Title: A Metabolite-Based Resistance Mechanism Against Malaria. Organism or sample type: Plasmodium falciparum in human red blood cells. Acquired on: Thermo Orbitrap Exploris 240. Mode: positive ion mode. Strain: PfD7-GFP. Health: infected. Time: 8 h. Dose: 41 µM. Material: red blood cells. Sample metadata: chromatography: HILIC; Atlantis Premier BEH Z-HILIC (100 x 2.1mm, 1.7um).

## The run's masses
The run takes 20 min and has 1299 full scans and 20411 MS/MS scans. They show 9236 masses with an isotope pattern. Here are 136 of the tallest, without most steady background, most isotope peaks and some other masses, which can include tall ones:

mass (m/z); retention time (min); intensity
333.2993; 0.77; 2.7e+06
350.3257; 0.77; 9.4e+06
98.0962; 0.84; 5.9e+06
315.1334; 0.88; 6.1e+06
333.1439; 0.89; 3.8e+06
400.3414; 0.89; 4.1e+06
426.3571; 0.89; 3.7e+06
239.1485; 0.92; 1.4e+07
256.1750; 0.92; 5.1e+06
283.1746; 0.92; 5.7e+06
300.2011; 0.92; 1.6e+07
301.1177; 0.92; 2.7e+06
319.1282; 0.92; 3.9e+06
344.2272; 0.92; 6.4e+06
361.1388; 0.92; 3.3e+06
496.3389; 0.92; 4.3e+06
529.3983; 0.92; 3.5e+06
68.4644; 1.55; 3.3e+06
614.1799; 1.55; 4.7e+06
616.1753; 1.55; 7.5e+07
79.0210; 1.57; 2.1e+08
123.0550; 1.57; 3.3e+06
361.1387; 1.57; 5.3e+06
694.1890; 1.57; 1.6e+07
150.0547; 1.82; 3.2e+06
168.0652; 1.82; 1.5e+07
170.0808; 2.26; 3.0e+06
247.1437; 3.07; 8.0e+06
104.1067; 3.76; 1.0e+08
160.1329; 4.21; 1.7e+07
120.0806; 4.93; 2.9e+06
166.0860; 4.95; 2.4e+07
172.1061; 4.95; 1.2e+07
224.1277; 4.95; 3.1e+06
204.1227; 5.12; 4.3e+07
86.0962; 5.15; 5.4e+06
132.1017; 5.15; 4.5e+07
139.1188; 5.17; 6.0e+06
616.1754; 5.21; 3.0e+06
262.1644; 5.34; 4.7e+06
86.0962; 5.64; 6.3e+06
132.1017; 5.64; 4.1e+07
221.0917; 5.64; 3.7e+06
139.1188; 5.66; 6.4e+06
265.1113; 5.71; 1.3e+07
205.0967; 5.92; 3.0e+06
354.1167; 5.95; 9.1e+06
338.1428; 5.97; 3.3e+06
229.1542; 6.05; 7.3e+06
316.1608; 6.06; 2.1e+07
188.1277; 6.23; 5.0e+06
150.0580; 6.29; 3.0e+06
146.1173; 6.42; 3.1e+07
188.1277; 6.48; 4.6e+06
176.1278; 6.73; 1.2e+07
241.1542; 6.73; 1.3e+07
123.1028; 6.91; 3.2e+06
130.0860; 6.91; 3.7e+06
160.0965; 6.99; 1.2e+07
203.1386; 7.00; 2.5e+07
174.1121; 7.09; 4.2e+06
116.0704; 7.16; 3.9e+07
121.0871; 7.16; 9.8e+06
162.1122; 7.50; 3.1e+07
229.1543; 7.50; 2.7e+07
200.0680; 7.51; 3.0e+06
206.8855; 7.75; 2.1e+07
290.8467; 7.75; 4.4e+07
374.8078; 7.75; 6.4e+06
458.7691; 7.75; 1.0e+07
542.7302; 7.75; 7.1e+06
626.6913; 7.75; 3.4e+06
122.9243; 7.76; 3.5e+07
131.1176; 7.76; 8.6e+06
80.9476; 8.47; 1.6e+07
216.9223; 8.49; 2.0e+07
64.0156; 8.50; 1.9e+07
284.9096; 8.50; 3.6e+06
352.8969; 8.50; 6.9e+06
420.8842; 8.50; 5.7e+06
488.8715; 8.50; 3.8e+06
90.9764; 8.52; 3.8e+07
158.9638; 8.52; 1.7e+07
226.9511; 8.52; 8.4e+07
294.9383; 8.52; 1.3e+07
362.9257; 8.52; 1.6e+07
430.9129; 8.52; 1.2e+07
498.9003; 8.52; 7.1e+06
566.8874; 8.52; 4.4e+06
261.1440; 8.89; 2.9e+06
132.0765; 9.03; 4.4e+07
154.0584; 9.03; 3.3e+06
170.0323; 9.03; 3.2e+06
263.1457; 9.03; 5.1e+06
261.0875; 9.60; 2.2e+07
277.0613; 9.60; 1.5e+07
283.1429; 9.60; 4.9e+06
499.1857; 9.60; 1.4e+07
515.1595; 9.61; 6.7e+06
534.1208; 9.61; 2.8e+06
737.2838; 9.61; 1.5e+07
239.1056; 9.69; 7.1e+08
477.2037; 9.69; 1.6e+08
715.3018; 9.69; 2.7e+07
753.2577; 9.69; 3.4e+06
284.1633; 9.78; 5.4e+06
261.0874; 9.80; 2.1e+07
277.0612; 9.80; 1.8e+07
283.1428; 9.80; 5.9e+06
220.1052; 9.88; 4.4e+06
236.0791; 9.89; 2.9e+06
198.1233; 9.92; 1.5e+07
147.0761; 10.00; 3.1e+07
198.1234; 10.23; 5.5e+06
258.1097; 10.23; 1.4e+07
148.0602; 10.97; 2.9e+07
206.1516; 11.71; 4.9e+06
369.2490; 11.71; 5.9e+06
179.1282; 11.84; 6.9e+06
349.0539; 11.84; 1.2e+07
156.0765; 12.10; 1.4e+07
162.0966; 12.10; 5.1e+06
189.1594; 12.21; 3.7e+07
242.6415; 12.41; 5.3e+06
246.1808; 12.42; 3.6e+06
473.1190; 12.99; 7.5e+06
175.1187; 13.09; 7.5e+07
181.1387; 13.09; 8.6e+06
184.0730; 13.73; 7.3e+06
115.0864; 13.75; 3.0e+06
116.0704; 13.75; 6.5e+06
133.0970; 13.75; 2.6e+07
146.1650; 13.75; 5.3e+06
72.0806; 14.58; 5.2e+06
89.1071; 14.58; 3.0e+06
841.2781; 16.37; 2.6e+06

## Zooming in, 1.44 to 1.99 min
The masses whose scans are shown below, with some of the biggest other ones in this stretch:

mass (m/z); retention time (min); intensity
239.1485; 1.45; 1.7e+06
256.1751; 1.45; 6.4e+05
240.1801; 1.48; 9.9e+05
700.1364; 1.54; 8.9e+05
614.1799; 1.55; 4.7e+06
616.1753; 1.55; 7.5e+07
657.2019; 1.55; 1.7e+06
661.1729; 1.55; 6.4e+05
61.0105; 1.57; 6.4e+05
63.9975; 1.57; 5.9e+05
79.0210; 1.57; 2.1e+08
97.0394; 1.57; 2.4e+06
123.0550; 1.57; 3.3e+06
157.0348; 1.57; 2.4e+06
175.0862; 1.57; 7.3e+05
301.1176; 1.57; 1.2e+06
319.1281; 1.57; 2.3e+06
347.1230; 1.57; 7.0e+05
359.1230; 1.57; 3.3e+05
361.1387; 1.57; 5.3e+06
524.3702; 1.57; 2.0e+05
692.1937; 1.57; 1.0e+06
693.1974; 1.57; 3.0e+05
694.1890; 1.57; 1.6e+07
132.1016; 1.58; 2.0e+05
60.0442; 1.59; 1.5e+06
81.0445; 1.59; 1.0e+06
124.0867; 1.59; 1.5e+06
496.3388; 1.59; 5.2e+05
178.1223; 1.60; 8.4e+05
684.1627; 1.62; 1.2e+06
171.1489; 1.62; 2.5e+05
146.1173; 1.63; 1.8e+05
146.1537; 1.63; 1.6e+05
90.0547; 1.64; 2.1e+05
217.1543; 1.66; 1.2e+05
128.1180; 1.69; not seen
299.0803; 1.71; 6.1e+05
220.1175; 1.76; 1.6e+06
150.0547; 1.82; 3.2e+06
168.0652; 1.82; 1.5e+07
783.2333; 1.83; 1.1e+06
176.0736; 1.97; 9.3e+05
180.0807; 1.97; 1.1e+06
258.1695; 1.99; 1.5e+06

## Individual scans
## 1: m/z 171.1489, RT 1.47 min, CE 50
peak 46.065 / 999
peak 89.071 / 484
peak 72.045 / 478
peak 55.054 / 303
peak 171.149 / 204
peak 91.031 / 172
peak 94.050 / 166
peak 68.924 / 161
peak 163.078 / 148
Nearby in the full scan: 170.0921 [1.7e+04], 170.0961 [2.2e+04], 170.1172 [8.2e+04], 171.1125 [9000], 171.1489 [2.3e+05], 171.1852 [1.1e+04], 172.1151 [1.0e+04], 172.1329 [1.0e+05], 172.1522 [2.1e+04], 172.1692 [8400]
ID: Likely formula C9H18N2O ([M+H]+, ion C9H19N2O+). Confidence 0.96. Likely class: Organic carbonic acids and derivatives.
Annotated peaks:
46.065: C2H8N+
55.054: C4H7+
72.045: C3H6NO+ (loss of C6H13N)
89.071: C3H9N2O+ (loss of C6H10)
171.149: precursor
Ranked candidates for C9H18N2O [M+H]+:
3-Cyclohexyl-1,1-dimethylurea, CN(C)C(=O)NC1CCCCC1 0.19
something else 0.81

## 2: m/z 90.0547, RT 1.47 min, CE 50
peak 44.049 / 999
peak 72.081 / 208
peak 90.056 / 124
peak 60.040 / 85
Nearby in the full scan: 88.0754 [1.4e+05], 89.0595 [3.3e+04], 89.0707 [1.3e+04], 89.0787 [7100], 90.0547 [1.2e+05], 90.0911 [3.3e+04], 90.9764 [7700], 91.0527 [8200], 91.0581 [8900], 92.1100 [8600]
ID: Likely formula C3H7NO2 ([M+H]+, ion C3H8NO2+). Confidence 0.76.
Annotated peaks:
44.049: C2H6N+ (loss of CH2O2)
90.056: precursor
Ranked candidates for C3H7NO2 [M+H]+:
Sarcosine, CNCC(=O)O 0.34
beta-Alanine, NCCC(=O)O 0.06
something else 0.60

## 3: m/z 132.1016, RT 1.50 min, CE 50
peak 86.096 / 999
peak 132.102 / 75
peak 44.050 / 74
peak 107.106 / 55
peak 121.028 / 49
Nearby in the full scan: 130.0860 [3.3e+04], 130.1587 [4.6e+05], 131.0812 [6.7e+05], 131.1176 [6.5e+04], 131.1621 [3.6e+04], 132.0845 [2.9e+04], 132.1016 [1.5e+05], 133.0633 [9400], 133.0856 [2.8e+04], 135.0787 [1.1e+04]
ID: Likely formula C6H13NO2 ([M+H]+, ion C6H14NO2+). Confidence 0.91.
Annotated peaks:
44.050: C2H6N+ (loss of C4H8O2)
86.096: C5H12N+ (loss of CH2O2)
132.102: precursor
Ranked candidates for C6H13NO2 [M+H]+:
Leucine, CC(C)CC(N)C(=O)O 0.19
something else 0.81

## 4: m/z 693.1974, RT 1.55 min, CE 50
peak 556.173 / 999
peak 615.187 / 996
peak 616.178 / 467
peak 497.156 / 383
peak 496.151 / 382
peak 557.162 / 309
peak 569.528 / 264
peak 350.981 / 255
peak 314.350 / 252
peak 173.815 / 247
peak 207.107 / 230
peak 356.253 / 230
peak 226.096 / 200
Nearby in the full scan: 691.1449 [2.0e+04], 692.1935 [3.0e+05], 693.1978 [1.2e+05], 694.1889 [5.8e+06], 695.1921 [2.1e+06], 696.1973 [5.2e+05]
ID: Ranked ion formulas (unconfirmed): C34H40NaO10P2+ 0.14. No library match.

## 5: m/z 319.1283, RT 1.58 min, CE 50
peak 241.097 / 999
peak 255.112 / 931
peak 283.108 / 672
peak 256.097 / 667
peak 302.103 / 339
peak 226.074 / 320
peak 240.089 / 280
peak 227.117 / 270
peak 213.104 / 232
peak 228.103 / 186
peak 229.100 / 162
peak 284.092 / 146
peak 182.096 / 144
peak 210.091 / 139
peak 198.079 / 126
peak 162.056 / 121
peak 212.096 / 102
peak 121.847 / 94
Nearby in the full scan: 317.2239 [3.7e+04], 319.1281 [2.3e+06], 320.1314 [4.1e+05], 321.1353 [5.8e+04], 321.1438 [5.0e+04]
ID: Likely formula C16H18N2O5 ([M+H]+, ion C16H19N2O5+). Confidence 0.82.
Annotated peaks:
162.056: C9H8NO2+
182.096: C13H12N+
198.079: C12H10N2O+•
210.091: C14H12NO+
226.074: C13H10N2O2+•
227.117: C14H15N2O+ (loss of C2H4O4)
240.089: C14H12N2O2+•
241.097: C14H13N2O2+ (loss of C2H6O3)
255.112: C15H15N2O2+ (loss of CH2O2 + H2O)
256.097: C15H14NO3+ (loss of CH5NO2)
283.108: C16H15N2O3+ (loss of 2 H2O)
284.092: C16H14NO4+ (loss of H2O + NH3)
Ranked candidates for C16H18N2O5 [M+H]+:
C=CC1=C(C)C(=O)NC1=CC1(O)NC(=O)C(CCC(=O)O)=C1C 0.16
C=CC1=C(C)C(=O)NC1(O)C=C1NC(=O)C(CCC(=O)O)=C1C 0.15
C=CC1=C(C)C(O)(C=C2NC(=O)C(CCC(=O)O)=C2C)NC1=O 0.12
C=CC1=C(C)C(=CC2(O)NC(=O)C(CCC(=O)O)=C2C)NC1=O 0.12
something else 0.45

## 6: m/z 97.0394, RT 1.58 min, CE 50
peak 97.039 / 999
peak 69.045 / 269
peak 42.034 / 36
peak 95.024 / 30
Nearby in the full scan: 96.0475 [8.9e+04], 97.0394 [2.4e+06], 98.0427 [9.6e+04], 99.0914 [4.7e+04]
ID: Likely formula C4H4N2O ([M+H]+, ion C4H5N2O+). Confidence 0.98.
Annotated peaks:
42.034: C2H4N+ (loss of C2HNO)
69.045: C3H5N2+ (loss of CO)
97.039: precursor
Ranked candidates for C4H4N2O [M+H]+:
1H-imidazole-5-carbaldehyde, O=Cc1cnc[nH]1 0.49
something else 0.51

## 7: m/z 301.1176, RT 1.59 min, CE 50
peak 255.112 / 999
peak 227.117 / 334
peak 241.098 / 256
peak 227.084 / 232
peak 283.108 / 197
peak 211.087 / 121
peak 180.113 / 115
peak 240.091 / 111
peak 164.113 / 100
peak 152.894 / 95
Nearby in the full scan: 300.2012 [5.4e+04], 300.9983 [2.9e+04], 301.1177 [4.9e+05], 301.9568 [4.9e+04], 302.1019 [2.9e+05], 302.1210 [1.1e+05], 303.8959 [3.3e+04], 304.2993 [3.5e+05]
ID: Elutes with scan 5, and the two masses fit one molecule, C16H18N2O5, as [M+H]+ there and [M+H-H2O]+ here. So this ion is probably C16H17N2O4+.
Annotated peaks:
211.087: C13H11N2O+ (loss of C3H6O3)
227.117: C14H15N2O+ (loss of C2H2O3)
241.098: C14H13N2O2+ (loss of C2H4O2)
255.112: C15H15N2O2+ (loss of CH2O2)
283.108: C16H15N2O3+ (loss of H2O)

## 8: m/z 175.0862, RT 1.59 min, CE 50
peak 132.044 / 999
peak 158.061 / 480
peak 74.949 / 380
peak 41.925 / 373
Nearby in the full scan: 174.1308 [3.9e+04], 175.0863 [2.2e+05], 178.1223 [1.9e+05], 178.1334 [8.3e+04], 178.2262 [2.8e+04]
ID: Likely formula C10H10N2O ([M+H]+, ion C10H11N2O+). Confidence 0.91.
Annotated peaks:
132.044: C8H6NO+ (loss of C2H5N)
158.061: C10H8NO+ (loss of NH3)

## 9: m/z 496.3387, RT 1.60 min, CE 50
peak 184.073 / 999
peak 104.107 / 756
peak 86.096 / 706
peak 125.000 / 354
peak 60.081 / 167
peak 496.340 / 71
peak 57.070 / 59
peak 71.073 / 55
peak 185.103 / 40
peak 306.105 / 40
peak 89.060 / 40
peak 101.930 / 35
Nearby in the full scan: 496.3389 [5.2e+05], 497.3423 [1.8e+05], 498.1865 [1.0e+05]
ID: lysophosphatidylcholine; LPC 16:0; C24H50NO7P; [M+H]+.
Annotated peaks:
57.070: C4H9+
60.081: C3H10N+
86.096: C5H12N+
104.107: C5H14NO+
125.000: C2H6O4P+
184.073: C5H15NO4P+
496.340: precursor

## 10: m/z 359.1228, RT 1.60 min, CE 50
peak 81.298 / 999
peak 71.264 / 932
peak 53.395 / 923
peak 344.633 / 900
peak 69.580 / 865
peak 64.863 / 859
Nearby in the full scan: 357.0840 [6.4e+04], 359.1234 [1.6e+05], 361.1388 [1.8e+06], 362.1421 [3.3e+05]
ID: Best ion formula, uncertain: C18H19N2O6+. Another ion of the same compound would help confirm this. Some main peaks are unassigned, so the spectrum may be mixed.

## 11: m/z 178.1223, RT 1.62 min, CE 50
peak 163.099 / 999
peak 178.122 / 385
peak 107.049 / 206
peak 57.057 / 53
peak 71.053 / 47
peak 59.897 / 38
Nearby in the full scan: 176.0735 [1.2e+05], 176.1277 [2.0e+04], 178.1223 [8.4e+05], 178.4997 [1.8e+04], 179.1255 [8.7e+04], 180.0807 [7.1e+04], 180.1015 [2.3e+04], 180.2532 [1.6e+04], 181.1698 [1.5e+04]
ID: Composition C11H16NO+; not identified further. Confidence 0.99.
Annotated peaks:
107.049: C7H7O+ (loss of C4H9N)
163.099: C10H13NO+•
178.122: precursor

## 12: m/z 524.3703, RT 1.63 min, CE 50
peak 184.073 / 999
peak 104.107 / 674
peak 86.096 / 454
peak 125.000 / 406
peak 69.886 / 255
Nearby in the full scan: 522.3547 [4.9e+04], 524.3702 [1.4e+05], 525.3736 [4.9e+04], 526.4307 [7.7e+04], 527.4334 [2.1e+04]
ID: lysophosphatidylcholine; LPC 18:0; C26H54NO7P; [M+H]+.
Annotated peaks:
86.096: C5H12N+
104.107: C5H14NO+
125.000: C2H6O4P+
184.073: C5H15NO4P+

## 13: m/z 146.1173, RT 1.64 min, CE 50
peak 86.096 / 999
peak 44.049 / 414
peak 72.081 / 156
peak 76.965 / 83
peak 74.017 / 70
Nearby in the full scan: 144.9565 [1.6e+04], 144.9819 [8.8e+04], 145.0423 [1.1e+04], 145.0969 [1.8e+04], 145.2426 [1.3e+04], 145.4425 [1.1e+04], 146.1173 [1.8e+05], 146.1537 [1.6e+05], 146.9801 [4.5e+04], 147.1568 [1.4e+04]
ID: Composition C7H16NO2+; not identified further. Confidence 1.00. Likely class: Carboxylic acids and derivatives.
Annotated peaks:
44.049: C2H6N+
72.081: C4H10N+ (loss of C3H6O2)
86.096: C5H12N+ (loss of C2H4O2)

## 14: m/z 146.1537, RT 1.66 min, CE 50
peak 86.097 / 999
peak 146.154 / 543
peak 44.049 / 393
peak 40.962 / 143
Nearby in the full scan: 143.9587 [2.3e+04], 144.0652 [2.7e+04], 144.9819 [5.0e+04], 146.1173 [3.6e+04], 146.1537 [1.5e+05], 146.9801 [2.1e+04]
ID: Likely formula C8H19NO ([M+H]+, ion C8H20NO+). Confidence 0.96.
Annotated peaks:
44.049: C2H6N+
86.097: C5H12N+ (loss of C3H8O)
146.154: precursor
Ranked candidates for C8H19NO [M+H]+:
2-(Diisopropylamino)ethanol, CC(C)N(CCO)C(C)C 0.11
something else 0.89

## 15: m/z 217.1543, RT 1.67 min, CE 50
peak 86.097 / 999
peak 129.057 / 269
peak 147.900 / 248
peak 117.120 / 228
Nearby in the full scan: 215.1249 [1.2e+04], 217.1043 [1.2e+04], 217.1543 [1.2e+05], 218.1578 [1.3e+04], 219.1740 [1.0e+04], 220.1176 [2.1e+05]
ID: Composition C10H21N2O3+; not identified further. Confidence 0.95. Likely class: Carboxylic acids and derivatives.
Annotated peaks:
86.097: C5H12N+

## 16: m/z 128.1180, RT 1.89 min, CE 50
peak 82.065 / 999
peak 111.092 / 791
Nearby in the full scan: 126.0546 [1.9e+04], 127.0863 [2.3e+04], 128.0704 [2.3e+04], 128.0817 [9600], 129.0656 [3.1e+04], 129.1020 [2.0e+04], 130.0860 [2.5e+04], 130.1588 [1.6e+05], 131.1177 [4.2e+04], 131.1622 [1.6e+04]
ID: Likely formula C6H13N3 ([M+H]+, ion C6H14N3+). Confidence 0.79.
Annotated peaks:
82.065: C5H8N+ (loss of CH6N2)
111.092: C6H11N2+ (loss of NH3)

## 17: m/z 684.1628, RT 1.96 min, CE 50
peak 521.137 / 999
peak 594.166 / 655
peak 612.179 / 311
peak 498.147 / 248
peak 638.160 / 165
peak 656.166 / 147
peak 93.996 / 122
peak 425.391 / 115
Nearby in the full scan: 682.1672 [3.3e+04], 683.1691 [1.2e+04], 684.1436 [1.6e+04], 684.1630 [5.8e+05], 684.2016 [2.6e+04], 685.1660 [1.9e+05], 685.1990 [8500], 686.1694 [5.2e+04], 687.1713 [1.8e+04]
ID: Ranked ion formulas (unconfirmed): C44H27FNO4S+ 0.14; C41H28F2NO5S+ 0.13. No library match.

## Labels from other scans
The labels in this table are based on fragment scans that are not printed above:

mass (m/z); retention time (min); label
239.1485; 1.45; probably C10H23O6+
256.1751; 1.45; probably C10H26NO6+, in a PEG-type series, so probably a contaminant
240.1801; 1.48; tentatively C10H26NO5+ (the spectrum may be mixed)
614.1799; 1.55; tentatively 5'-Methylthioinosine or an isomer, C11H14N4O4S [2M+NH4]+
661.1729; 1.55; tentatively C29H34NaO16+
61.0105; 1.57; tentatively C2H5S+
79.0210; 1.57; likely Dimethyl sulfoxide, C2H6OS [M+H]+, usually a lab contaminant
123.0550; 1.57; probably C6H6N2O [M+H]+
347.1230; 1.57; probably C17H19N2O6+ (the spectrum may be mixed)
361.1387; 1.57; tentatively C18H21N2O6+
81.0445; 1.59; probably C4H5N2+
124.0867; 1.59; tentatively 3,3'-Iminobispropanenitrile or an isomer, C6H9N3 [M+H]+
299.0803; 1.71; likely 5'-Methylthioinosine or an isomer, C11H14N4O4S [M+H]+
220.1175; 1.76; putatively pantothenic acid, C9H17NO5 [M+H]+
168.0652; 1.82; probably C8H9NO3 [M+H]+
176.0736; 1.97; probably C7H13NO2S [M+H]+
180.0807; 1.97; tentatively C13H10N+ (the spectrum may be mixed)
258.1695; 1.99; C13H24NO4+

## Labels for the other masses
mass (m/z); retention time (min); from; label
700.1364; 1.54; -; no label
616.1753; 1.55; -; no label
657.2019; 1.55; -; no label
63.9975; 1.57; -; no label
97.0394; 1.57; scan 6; probably C4H4N2O [M+H]+
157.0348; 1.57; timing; probably [2M+H]+ of the molecule that gives 79.0210 (likely Dimethyl sulfoxide), usually a lab contaminant
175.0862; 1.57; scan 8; probably C10H10N2O [M+H]+
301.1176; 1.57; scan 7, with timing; probably [M+H-H2O]+ of the molecule that gives 319.1281 (C16H18N2O5)
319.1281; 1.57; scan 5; probably C16H18N2O5 [M+H]+
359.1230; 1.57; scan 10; tentatively C18H19N2O6+ (the spectrum may be mixed)
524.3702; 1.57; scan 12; LPC 18:0, C26H54NO7P [M+H]+
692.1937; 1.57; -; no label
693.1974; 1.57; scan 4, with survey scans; probably an isotope peak of 692.1937
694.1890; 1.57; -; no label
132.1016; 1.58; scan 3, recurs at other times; probably C6H13NO2 [M+H]+ (perhaps background, or a peak's tail)
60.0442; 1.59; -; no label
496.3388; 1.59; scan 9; LPC 16:0, C24H50NO7P [M+H]+
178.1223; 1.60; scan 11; C11H16NO+
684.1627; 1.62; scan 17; no label
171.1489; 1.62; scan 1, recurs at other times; probably C9H18N2O [M+H]+ (perhaps background, or a peak's tail)
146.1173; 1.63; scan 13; C7H16NO2+
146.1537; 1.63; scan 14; probably C8H19NO [M+H]+
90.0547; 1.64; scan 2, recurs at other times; probably C3H7NO2 [M+H]+ (perhaps background, or a peak's tail)
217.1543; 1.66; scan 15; C10H21N2O3+
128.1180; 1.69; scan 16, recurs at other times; probably C6H13N3 [M+H]+ (not in the survey scan, so doubtful) (perhaps background, or a peak's tail)
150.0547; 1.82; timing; probably [M+H-H2O]+ of the molecule that gives 168.0652 (C8H9NO3)
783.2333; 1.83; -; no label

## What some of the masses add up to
- At 1.57 min, 2 masses probably come from one molecule, likely Dimethyl sulfoxide (C2H6OS), usually a lab contaminant: 79.0210 [M+H]+ and 157.0348 [2M+H]+.
- At 1.57 min, 2 masses probably come from one molecule, C16H18N2O5: 319.1281 [M+H]+ and 301.1176 [M+H-H2O]+.
- At 1.82 min, 2 masses probably come from one molecule, C8H9NO3: 168.0652 [M+H]+ and 150.0547 [M+H-H2O]+.